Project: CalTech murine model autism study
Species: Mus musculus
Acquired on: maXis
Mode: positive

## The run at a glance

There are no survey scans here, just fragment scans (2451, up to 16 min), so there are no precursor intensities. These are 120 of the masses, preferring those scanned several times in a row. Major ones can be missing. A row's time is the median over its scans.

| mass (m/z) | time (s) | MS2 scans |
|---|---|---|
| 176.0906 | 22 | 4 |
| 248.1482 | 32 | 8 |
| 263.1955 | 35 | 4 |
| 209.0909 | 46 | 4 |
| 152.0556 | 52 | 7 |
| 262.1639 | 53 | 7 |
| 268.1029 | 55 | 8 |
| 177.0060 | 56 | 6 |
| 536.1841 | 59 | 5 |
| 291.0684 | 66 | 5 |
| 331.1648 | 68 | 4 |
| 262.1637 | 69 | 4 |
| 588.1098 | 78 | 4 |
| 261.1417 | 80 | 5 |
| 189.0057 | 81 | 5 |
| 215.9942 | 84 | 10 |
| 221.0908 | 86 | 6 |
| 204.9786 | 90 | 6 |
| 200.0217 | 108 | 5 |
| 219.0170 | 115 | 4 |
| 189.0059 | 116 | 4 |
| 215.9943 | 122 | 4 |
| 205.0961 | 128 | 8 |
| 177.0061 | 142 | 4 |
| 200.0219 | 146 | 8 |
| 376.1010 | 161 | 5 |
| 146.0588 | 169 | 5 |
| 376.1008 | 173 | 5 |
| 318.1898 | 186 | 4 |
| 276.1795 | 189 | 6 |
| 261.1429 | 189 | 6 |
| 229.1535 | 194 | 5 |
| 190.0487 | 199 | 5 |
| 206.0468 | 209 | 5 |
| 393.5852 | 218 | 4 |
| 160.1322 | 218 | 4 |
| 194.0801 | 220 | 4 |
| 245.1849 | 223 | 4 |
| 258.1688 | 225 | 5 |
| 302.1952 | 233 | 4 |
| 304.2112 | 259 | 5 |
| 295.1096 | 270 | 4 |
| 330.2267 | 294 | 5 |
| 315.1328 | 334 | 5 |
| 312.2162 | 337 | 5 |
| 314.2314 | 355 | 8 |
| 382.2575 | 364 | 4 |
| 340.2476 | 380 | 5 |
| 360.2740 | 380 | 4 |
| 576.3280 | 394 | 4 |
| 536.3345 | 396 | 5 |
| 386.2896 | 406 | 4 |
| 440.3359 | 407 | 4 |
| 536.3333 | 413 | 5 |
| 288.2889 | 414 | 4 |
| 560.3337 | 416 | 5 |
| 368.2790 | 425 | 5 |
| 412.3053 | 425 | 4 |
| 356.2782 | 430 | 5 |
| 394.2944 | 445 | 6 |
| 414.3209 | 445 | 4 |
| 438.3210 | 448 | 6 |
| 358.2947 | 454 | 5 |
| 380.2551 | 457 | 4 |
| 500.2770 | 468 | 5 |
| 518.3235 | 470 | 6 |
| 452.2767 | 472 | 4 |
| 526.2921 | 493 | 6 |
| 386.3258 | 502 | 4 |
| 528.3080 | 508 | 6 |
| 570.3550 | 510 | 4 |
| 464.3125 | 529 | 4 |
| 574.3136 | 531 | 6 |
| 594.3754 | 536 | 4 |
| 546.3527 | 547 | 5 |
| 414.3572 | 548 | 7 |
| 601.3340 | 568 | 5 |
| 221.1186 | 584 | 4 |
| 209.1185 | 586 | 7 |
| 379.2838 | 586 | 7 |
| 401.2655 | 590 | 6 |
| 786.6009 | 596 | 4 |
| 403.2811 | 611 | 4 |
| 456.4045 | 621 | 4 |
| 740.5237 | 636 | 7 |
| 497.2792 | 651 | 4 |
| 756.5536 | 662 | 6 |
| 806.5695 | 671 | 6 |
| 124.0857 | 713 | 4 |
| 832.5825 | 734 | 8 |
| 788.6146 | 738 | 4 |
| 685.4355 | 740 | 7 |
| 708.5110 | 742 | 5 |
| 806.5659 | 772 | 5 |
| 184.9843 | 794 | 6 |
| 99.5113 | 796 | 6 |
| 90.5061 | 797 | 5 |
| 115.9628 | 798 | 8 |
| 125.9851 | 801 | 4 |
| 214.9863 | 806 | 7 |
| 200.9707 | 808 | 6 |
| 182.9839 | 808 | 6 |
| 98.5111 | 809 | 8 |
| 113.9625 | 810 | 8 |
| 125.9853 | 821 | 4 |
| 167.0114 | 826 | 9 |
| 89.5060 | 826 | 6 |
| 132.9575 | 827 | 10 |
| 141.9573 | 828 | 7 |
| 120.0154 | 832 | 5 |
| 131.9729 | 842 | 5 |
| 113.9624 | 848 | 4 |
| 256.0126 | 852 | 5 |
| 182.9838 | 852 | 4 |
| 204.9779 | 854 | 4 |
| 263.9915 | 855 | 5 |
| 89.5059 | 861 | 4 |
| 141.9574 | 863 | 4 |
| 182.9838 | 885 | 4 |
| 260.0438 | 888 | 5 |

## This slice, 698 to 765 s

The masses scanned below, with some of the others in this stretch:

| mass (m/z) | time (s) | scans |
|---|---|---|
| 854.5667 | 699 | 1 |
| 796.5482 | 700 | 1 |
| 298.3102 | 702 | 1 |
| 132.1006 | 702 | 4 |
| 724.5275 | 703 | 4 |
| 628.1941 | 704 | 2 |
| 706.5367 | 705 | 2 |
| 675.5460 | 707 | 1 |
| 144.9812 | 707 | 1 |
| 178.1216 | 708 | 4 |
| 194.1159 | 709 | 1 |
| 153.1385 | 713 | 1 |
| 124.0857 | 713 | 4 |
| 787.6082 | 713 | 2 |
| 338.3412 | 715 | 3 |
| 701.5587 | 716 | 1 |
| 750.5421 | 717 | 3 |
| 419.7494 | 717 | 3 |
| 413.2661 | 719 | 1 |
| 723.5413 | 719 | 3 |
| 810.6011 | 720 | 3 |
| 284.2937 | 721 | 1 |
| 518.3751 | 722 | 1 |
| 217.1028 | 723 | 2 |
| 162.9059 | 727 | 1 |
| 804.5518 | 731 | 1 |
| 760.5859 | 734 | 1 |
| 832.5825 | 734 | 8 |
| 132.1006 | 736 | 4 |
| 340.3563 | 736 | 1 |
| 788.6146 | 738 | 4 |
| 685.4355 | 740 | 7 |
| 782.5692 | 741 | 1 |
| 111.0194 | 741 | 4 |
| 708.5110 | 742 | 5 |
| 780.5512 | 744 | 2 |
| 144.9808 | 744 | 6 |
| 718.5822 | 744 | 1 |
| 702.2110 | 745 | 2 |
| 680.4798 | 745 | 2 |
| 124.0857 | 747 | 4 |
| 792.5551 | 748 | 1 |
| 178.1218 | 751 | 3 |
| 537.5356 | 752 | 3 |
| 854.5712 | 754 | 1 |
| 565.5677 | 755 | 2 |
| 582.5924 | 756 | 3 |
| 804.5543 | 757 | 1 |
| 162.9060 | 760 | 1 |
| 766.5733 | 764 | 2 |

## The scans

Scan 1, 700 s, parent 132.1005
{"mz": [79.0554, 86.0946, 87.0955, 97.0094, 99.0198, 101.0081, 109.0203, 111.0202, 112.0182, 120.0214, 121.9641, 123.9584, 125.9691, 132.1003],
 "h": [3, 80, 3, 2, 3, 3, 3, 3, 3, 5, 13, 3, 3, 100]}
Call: Likely formula C6H13NO2 ([M+H]+, ion C6H14NO2+). Class: Carboxylic acids and derivatives. This scan alone may not settle the call.
Chance of each structure for C6H13NO2 [M+H]+:
  Leucine, CC(C)CC(N)C(=O)O (0.16)
  Isoleucine, CCC(C)C(N)C(=O)O (0.03)
  none of these (0.81)
Fragment ions:
  86.0946: C5H12N+ (CH2O2 lost)
  132.1003: precursor

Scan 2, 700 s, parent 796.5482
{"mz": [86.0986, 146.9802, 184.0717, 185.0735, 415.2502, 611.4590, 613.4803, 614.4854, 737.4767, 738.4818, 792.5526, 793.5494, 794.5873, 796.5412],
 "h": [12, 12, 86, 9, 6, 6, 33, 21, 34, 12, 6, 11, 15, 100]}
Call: Tentative composition C42H80NNaO9P+.
Fragment ions:
  146.9802: C2H5NaO4P+
  796.5412: precursor

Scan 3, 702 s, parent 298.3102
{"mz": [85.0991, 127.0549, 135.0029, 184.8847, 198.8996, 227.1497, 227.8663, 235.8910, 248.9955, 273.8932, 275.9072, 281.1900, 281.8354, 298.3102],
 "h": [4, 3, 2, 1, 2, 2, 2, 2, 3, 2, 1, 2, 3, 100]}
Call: Ion formula C19H40NO+; adduct and structure open.

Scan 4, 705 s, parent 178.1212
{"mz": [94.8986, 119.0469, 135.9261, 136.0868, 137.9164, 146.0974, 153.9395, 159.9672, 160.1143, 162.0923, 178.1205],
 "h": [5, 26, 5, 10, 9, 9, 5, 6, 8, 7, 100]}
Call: Tentative composition C11H16NO+.

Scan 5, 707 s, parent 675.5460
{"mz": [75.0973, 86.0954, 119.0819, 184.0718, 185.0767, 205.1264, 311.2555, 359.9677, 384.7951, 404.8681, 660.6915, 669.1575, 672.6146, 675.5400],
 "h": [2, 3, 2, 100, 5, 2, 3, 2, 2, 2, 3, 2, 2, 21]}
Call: Probably SM 32:1;O2, C37H75N2O6P, as [M+H]+.
Fragment ions:
  184.0718: C5H15NO4P+
  675.5400: precursor

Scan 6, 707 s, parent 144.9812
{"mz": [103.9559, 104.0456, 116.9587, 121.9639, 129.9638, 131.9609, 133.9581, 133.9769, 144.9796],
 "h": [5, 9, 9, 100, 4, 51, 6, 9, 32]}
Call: Likely inorganic or metal-containing ion.

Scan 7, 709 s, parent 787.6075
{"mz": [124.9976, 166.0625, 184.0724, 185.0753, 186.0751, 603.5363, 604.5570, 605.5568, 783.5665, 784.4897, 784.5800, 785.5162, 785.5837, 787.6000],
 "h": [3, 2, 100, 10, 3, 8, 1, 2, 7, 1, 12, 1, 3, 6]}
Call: Tentative composition C44H85NO8P+. The selected precursor is its M+1 isotope peak.

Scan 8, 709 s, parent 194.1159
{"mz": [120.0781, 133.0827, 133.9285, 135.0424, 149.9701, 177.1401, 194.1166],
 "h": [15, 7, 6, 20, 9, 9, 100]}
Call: Ion formula C11H16NO2+; adduct and structure open. This scan alone may not settle the call.

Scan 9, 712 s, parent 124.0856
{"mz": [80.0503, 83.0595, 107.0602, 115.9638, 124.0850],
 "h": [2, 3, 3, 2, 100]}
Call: Ion formula C6H10N3+; adduct and structure open.
Fragment ions:
  80.0503: C5H6N+ (CH4N2 lost)
  83.0595: C4H7N2+ (C2H3N lost)
  107.0602: C6H7N2+ (NH3 lost)
  124.0850: precursor

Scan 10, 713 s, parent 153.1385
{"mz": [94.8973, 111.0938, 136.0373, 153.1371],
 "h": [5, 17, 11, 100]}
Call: Tentative composition C9H17N2+.

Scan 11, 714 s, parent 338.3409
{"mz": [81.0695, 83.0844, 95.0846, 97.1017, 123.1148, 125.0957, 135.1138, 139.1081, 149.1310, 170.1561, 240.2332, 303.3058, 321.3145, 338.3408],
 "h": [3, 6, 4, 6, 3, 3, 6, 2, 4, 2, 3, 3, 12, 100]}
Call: A weak lead: FA 22:1 amide, C22H43NO, [M+H]+.
Fragment ions:
  81.0695: C6H9+
  83.0844: C6H11+
  95.0846: C7H11+
  97.1017: C7H13+
  123.1148: C9H15+
  125.0957: C8H13O+
  149.1310: C11H17+
  321.3145: C22H41O+ (NH3 lost)
  338.3408: precursor

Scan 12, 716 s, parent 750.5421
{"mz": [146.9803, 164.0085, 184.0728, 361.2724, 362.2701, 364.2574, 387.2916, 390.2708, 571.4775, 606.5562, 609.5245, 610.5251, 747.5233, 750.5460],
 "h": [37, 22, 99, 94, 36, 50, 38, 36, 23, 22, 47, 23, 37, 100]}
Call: Precursor loses C2H8NO4P to 609.5245.

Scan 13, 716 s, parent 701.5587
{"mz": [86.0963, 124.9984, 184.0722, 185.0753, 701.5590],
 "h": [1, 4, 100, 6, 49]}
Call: Likely formula C39H77N2O6P ([M+H]+, ion C39H78N2O6P+). Class: Sphingolipids.
Fragment ions:
  184.0722: C5H15NO4P+
  701.5590: precursor

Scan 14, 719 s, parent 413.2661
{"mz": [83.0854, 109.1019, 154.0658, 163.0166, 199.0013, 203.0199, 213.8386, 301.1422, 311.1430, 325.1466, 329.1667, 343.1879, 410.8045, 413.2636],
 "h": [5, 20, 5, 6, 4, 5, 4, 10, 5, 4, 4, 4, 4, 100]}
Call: Tentative composition C24H38NaO4+. This scan alone may not settle the call.

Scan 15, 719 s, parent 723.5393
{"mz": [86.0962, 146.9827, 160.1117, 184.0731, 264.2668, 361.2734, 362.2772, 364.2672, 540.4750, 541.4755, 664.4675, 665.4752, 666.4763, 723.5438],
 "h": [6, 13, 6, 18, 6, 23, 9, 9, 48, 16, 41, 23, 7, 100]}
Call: Appears at about the same time as scan 13, and the two masses fit one molecule, C39H77N2O6P, as [M+H]+ there and [M+Na]+ here. From this scan alone: Tentative formulas, best first: C39H77N2NaO6P+, score 0.08. Precursor loses C3H9N to 664.4675. Small ions: 160.1117 C11H14N+, 86.0962 C5H12N+.

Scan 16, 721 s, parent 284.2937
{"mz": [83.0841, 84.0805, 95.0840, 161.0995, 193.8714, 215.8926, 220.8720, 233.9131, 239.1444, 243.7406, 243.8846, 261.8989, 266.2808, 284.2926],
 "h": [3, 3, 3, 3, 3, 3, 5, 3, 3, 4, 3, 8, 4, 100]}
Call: Tentative composition C18H38NO+.

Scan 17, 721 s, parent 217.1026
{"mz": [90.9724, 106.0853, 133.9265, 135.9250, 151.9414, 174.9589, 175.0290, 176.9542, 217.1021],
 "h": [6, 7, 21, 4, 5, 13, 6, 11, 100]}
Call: Likely inorganic or metal-containing ion.

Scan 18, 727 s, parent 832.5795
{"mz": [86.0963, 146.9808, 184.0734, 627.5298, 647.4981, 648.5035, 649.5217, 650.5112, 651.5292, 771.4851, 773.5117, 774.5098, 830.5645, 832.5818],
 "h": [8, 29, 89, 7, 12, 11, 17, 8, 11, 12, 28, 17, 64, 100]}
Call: Likely formula C48H82NO8P ([M+H]+, ion C48H83NO8P+). This scan alone may not settle the call.
Fragment ions:
  86.0963: C5H12N+
  627.5298: C41H71O4+
  773.5117: C45H74O8P+ (C3H9N lost)
  832.5818: precursor

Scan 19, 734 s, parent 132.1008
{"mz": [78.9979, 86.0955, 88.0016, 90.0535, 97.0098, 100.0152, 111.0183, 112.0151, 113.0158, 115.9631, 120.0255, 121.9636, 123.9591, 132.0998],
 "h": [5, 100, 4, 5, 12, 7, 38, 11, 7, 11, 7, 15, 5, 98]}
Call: [M+H]+ of C6H13NO2; a weak lead is Leucine, CC(C)CC(N)C(=O)O or something close to it. Class: Carboxylic acids and derivatives.
Fragment ions:
  86.0955: C5H12N+ (CH2O2 lost)
  90.0535: C3H8NO2+ (C3H6 lost)
  132.0998: precursor

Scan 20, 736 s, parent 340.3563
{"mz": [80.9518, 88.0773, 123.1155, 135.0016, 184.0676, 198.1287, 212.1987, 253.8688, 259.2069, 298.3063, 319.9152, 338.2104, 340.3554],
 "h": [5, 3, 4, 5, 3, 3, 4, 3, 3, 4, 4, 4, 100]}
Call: Tentative composition C22H46NO+. This spectrum alone may not be enough to confirm it.

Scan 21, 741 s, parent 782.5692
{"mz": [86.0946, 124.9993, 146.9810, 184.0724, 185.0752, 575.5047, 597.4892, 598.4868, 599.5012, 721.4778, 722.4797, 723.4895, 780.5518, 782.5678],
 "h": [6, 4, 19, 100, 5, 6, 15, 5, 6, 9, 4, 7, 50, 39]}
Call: Tentative composition C44H81NO8P+.
Fragment ions:
  86.0946: C5H12N+
  124.9993: C2H6O4P+
  184.0724: C5H15NO4P+
  575.5047: C37H67O4+
  598.4868: C35H69NO4P+
  599.5012: C39H67O4+
  723.4895: C41H72O8P+ (C3H9N lost)
  782.5678: precursor

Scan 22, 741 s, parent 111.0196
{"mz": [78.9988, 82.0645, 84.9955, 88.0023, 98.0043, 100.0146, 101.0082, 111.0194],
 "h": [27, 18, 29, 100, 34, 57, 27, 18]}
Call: Tentative composition C2H8O3P+. This scan alone may not settle the call. Some main peaks are unassigned, so the spectrum may be mixed.

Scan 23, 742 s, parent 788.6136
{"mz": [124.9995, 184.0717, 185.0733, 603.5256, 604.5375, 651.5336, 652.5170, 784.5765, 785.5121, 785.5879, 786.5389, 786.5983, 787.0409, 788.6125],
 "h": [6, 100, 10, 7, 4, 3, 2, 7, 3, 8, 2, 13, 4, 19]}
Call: Likely formula C44H86NO8P ([M+H]+, ion C44H87NO8P+). Class: Glycerophospholipids.
Fragment ions:
  124.9995: C2H6O4P+
  184.0717: C5H15NO4P+
  603.5256: C39H71O4+
  788.6125: precursor

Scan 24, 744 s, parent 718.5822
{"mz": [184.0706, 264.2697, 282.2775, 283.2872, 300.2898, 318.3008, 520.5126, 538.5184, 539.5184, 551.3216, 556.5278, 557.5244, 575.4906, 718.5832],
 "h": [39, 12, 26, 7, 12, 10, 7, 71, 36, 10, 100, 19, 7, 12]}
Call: Precursor loses C6H10O5 to 556.5278, C6H12O6 to 538.5184.

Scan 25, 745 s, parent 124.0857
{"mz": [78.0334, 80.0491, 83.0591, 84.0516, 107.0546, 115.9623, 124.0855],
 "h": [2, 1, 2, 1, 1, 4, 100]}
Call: Ion formula C6H10N3+; adduct and structure open. This scan alone may not settle the call.

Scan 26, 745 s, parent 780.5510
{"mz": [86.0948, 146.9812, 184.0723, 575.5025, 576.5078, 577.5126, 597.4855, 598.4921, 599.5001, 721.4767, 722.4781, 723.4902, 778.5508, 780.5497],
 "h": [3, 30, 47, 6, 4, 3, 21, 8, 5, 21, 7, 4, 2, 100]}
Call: Tentative composition C42H80NNaO8P+. Class: Glycerophospholipids.
Fragment ions:
  86.0948: C5H12N+
  146.9812: C2H5NaO4P+
  575.5025: C37H67O4+
  721.4767: C39H71NaO8P+ (C3H9N lost)
  723.4902: C39H73NaO8P+ (C3H7N lost)
  780.5497: precursor

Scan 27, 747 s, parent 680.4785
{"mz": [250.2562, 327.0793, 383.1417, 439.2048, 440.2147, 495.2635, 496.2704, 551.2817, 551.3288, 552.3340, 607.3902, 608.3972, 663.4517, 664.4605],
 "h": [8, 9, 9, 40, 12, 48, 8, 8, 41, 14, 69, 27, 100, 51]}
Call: Tentatively Tris(2,4-di-tert-butylphenyl)phosphate, CC(C)(C)c1ccc(OP(=O)(Oc2ccc(C(C)(C)C)cc2C(C)(C)C)Oc2ccc(C(C)(C)C)cc2C(C)(C)C)c(C(C)(C)C)c1 (C42H63O4P, [M+NH4]+). Class: Organic phosphoric acids and derivatives.
Chance of each structure for C42H63O4P [M+NH4]+:
  Tris(2,4-di-tert-butylphenyl)phosphate, CC(C)(C)c1ccc(OP(=O)(Oc2ccc(C(C)(C)C)cc2C(C)(C)C)Oc2ccc(C(C)(C)C)cc2C(C)(C)C)c(C(C)(C)C)c1 (0.51)
  none of these (0.49)
Fragment ions:
  495.2635: C30H40O4P+
  551.3288: C34H48O4P+
  607.3902: C38H56O4P+ (C4H11N lost)
  663.4517: C42H64O4P+ (NH3 lost)

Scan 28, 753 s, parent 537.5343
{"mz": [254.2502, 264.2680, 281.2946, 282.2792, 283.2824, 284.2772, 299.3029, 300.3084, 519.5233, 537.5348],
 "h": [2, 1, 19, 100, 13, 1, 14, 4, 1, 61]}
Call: [M+H]+ of C34H68N2O2; a weak lead is N-[2-(hexadecanoylamino)ethyl]hexadecanamide, CCCCCCCCCCCCCCCC(=O)NCCNC(=O)CCCCCCCCCCCCCCC or something close to it. Class: Fatty Acyls.
Chance of each structure for C34H68N2O2 [M+H]+:
  N-[2-(hexadecanoylamino)ethyl]hexadecanamide, CCCCCCCCCCCCCCCC(=O)NCCNC(=O)CCCCCCCCCCCCCCC (0.49)
  none of these (0.51)
Fragment ions:
  281.2946: C18H37N2+
  282.2792: C18H36NO+
  299.3029: C18H39N2O+
  537.5348: precursor

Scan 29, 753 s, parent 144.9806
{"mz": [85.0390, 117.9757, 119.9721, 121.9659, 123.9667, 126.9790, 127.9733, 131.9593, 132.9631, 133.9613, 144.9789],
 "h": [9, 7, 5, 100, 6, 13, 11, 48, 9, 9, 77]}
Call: Likely inorganic or metal-containing ion.

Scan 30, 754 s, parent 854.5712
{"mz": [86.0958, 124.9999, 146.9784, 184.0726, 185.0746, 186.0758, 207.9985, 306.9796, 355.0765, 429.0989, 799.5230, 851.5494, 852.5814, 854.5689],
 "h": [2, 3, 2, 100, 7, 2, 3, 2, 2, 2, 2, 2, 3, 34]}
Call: Lipid PC 42:10 (C50H80NO8P, [M+H]+); chains and positions are not fixed.
Fragment ions:
  184.0726: C5H15NO4P+
  854.5689: precursor

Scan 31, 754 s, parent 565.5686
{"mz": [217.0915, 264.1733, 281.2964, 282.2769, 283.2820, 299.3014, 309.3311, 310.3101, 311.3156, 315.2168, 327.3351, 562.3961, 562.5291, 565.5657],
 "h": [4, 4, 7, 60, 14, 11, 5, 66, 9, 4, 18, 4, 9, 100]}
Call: [M+H]+ of C36H72N2O2; a weak lead is N-[2-(hexadecanoylamino)ethyl]octadecanamide, CCCCCCCCCCCCCCCCCC(=O)NCCNC(=O)CCCCCCCCCCCCCCC or something close to it.
Fragment ions:
  282.2769: C18H36NO+
  299.3014: C18H39N2O+
  310.3101: C20H40NO+
  327.3351: C20H43N2O+
  565.5657: precursor

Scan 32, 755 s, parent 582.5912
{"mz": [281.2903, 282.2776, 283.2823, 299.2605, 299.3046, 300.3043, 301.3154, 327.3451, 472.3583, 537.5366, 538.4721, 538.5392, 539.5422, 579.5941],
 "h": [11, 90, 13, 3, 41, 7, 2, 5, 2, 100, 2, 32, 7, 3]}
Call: Elutes with scan 31, and together they fit one molecule, C36H72N2O2, as [M+H]+ there and [M+NH4]+ here. [M+NH4]+ of C36H72N2O2; a weak lead is N-[2-(hexadecanoylamino)ethyl]octadecanamide, CCCCCCCCCCCCCCCCCC(=O)NCCNC(=O)CCCCCCCCCCCCCCC or something close to it.
Fragment ions:
  282.2776: C18H36NO+
  299.3046: C18H39N2O+
  537.5366: C34H69N2O2+ (C2H7N lost)

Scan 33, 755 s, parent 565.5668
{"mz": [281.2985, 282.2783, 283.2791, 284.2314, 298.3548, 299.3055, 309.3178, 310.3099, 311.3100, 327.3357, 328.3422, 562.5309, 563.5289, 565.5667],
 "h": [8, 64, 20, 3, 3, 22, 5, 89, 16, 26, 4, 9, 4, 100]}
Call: [M+H]+ of C36H72N2O2; a weak lead is N-[2-(hexadecanoylamino)ethyl]octadecanamide, CCCCCCCCCCCCCCCCCC(=O)NCCNC(=O)CCCCCCCCCCCCCCC or something close to it.
Fragment ions:
  282.2783: C18H36NO+
  299.3055: C18H39N2O+
  310.3099: C20H40NO+
  327.3357: C20H43N2O+
  565.5667: precursor

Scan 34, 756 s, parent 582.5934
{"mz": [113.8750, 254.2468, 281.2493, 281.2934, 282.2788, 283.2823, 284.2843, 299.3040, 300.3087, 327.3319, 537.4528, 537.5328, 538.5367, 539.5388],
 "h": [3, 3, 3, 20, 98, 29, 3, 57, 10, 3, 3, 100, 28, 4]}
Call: Comes out with scan 31, and the two masses fit one molecule, C36H72N2O2, as [M+H]+ there and [M+NH4]+ here. [M+NH4]+ of C36H72N2O2; a weak lead is N-[2-(hexadecanoylamino)ethyl]octadecanamide, CCCCCCCCCCCCCCCCCC(=O)NCCNC(=O)CCCCCCCCCCCCCCC or something close to it.
Fragment ions:
  281.2934: C18H37N2+
  282.2788: C18H36NO+
  299.3040: C18H39N2O+
  537.5328: C34H69N2O2+ (C2H7N lost)

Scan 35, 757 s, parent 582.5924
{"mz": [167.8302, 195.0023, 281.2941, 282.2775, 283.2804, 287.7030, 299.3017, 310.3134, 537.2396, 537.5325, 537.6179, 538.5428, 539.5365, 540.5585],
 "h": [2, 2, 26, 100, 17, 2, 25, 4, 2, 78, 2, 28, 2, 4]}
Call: Comes out with scan 31, and together they fit one molecule, C36H72N2O2, as [M+H]+ there and [M+NH4]+ here. [M+NH4]+ of C36H72N2O2; a weak lead is N-[2-(hexadecanoylamino)ethyl]octadecanamide, CCCCCCCCCCCCCCCCCC(=O)NCCNC(=O)CCCCCCCCCCCCCCC or something close to it.
Fragment ions:
  281.2941: C18H37N2+
  282.2775: C18H36NO+
  299.3017: C18H39N2O+
  537.5325: C34H69N2O2+ (C2H7N lost)

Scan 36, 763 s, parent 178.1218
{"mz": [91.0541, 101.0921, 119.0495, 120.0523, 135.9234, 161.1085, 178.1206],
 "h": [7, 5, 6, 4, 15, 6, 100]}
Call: Tentative composition C11H16NO+. This scan alone may not settle the call.

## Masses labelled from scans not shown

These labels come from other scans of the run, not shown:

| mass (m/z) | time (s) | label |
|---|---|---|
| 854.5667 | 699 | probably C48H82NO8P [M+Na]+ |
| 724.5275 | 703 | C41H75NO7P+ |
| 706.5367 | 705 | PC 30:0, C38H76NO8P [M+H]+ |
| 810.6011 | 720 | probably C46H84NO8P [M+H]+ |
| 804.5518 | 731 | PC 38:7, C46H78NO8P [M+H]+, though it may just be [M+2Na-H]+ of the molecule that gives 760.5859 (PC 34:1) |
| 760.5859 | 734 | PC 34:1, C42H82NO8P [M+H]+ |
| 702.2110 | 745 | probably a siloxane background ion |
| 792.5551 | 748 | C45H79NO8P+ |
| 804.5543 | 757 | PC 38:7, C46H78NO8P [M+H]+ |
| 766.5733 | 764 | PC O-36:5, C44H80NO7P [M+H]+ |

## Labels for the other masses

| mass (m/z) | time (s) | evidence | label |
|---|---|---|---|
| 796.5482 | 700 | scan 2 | tentatively C42H80NNaO9P+ |
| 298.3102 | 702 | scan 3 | probably C19H40NO+ |
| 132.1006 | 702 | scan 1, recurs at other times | probably C6H13NO2 [M+H]+ (perhaps background, or a peak's tail) |
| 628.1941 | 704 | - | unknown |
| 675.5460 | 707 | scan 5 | likely SM 32:1;O2, C37H75N2O6P [M+H]+ |
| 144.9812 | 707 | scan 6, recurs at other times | probably an inorganic or metal-containing ion (perhaps background, or a peak's tail) |
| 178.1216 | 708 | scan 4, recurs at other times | tentatively C11H16NO+ (perhaps background, or a peak's tail) |
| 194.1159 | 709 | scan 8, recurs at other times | probably C11H16NO2+ (perhaps background, or a peak's tail) |
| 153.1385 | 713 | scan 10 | tentatively C9H17N2+ |
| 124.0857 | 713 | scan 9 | C6H10N3+ |
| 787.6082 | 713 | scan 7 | perhaps an isotope peak of C44H85NO8P+ |
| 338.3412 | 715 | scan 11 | tentatively FA 22:1 amide, C22H43NO [M+H]+, usually a lab contaminant |
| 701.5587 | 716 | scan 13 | probably C39H77N2O6P [M+H]+ |
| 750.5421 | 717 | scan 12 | unknown |
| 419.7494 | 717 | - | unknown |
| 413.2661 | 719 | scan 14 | tentatively C24H38NaO4+ |
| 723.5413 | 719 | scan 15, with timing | probably [M+Na]+ of the molecule that gives 701.5587 (C39H77N2O6P) |
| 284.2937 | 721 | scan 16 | tentatively C18H38NO+ |
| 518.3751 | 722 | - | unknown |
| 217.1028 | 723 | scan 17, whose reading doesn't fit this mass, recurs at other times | unknown (perhaps background, or a peak's tail) |
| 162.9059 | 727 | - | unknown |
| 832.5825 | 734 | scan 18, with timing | probably C48H82NO8P [M+H]+, though it may just be [M+2Na-H]+ of the molecule that gives 788.6146 (C44H86NO8P) |
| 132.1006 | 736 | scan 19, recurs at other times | tentatively Leucine or an isomer, C6H13NO2 [M+H]+ (perhaps background, or a peak's tail) |
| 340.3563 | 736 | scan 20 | tentatively C22H46NO+ |
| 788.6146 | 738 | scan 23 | probably C44H86NO8P [M+H]+ |
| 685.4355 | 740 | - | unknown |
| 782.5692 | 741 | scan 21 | tentatively C44H81NO8P+ |
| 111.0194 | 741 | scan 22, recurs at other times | tentatively C2H8O3P+ (the spectrum may be mixed) (perhaps background, or a peak's tail) |
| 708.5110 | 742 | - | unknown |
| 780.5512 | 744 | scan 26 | tentatively C42H80NNaO8P+ |
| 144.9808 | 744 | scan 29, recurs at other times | probably an inorganic or metal-containing ion (perhaps background, or a peak's tail) |
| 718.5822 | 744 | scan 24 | unknown |
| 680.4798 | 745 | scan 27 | tentatively Tris(2,4-di-tert-butylphenyl)phosphate, C42H63O4P [M+NH4]+, usually a lab contaminant |
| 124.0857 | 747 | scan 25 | probably C6H10N3+ |
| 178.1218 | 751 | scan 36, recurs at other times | tentatively C11H16NO+ (perhaps background, or a peak's tail) |
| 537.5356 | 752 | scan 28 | tentatively N-[2-(hexadecanoylamino)ethyl]hexadecanamide or an isomer, C34H68N2O2 [M+H]+, usually a lab contaminant |
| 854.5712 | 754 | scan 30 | PC 42:10, C50H80NO8P [M+H]+ |
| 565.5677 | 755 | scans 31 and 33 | tentatively N-[2-(hexadecanoylamino)ethyl]octadecanamide or an isomer, C36H72N2O2 [M+H]+, usually a lab contaminant |
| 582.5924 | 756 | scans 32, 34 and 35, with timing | probably [M+NH4]+ of the molecule that gives 565.5677 (tentatively N-[2-(hexadecanoylamino)ethyl]octadecanamide or an isomer), usually a lab contaminant |
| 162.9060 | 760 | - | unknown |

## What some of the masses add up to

- At 716 s, 2 masses probably come from one molecule, C39H77N2O6P: 701.5587 [M+H]+ and 723.5413 [M+Na]+.
- At 755 s, 2 masses probably come from one molecule, tentatively N-[2-(hexadecanoylamino)ethyl]octadecanamide or an isomer (C36H72N2O2), usually a lab contaminant: 565.5677 [M+H]+ and 582.5924 [M+NH4]+.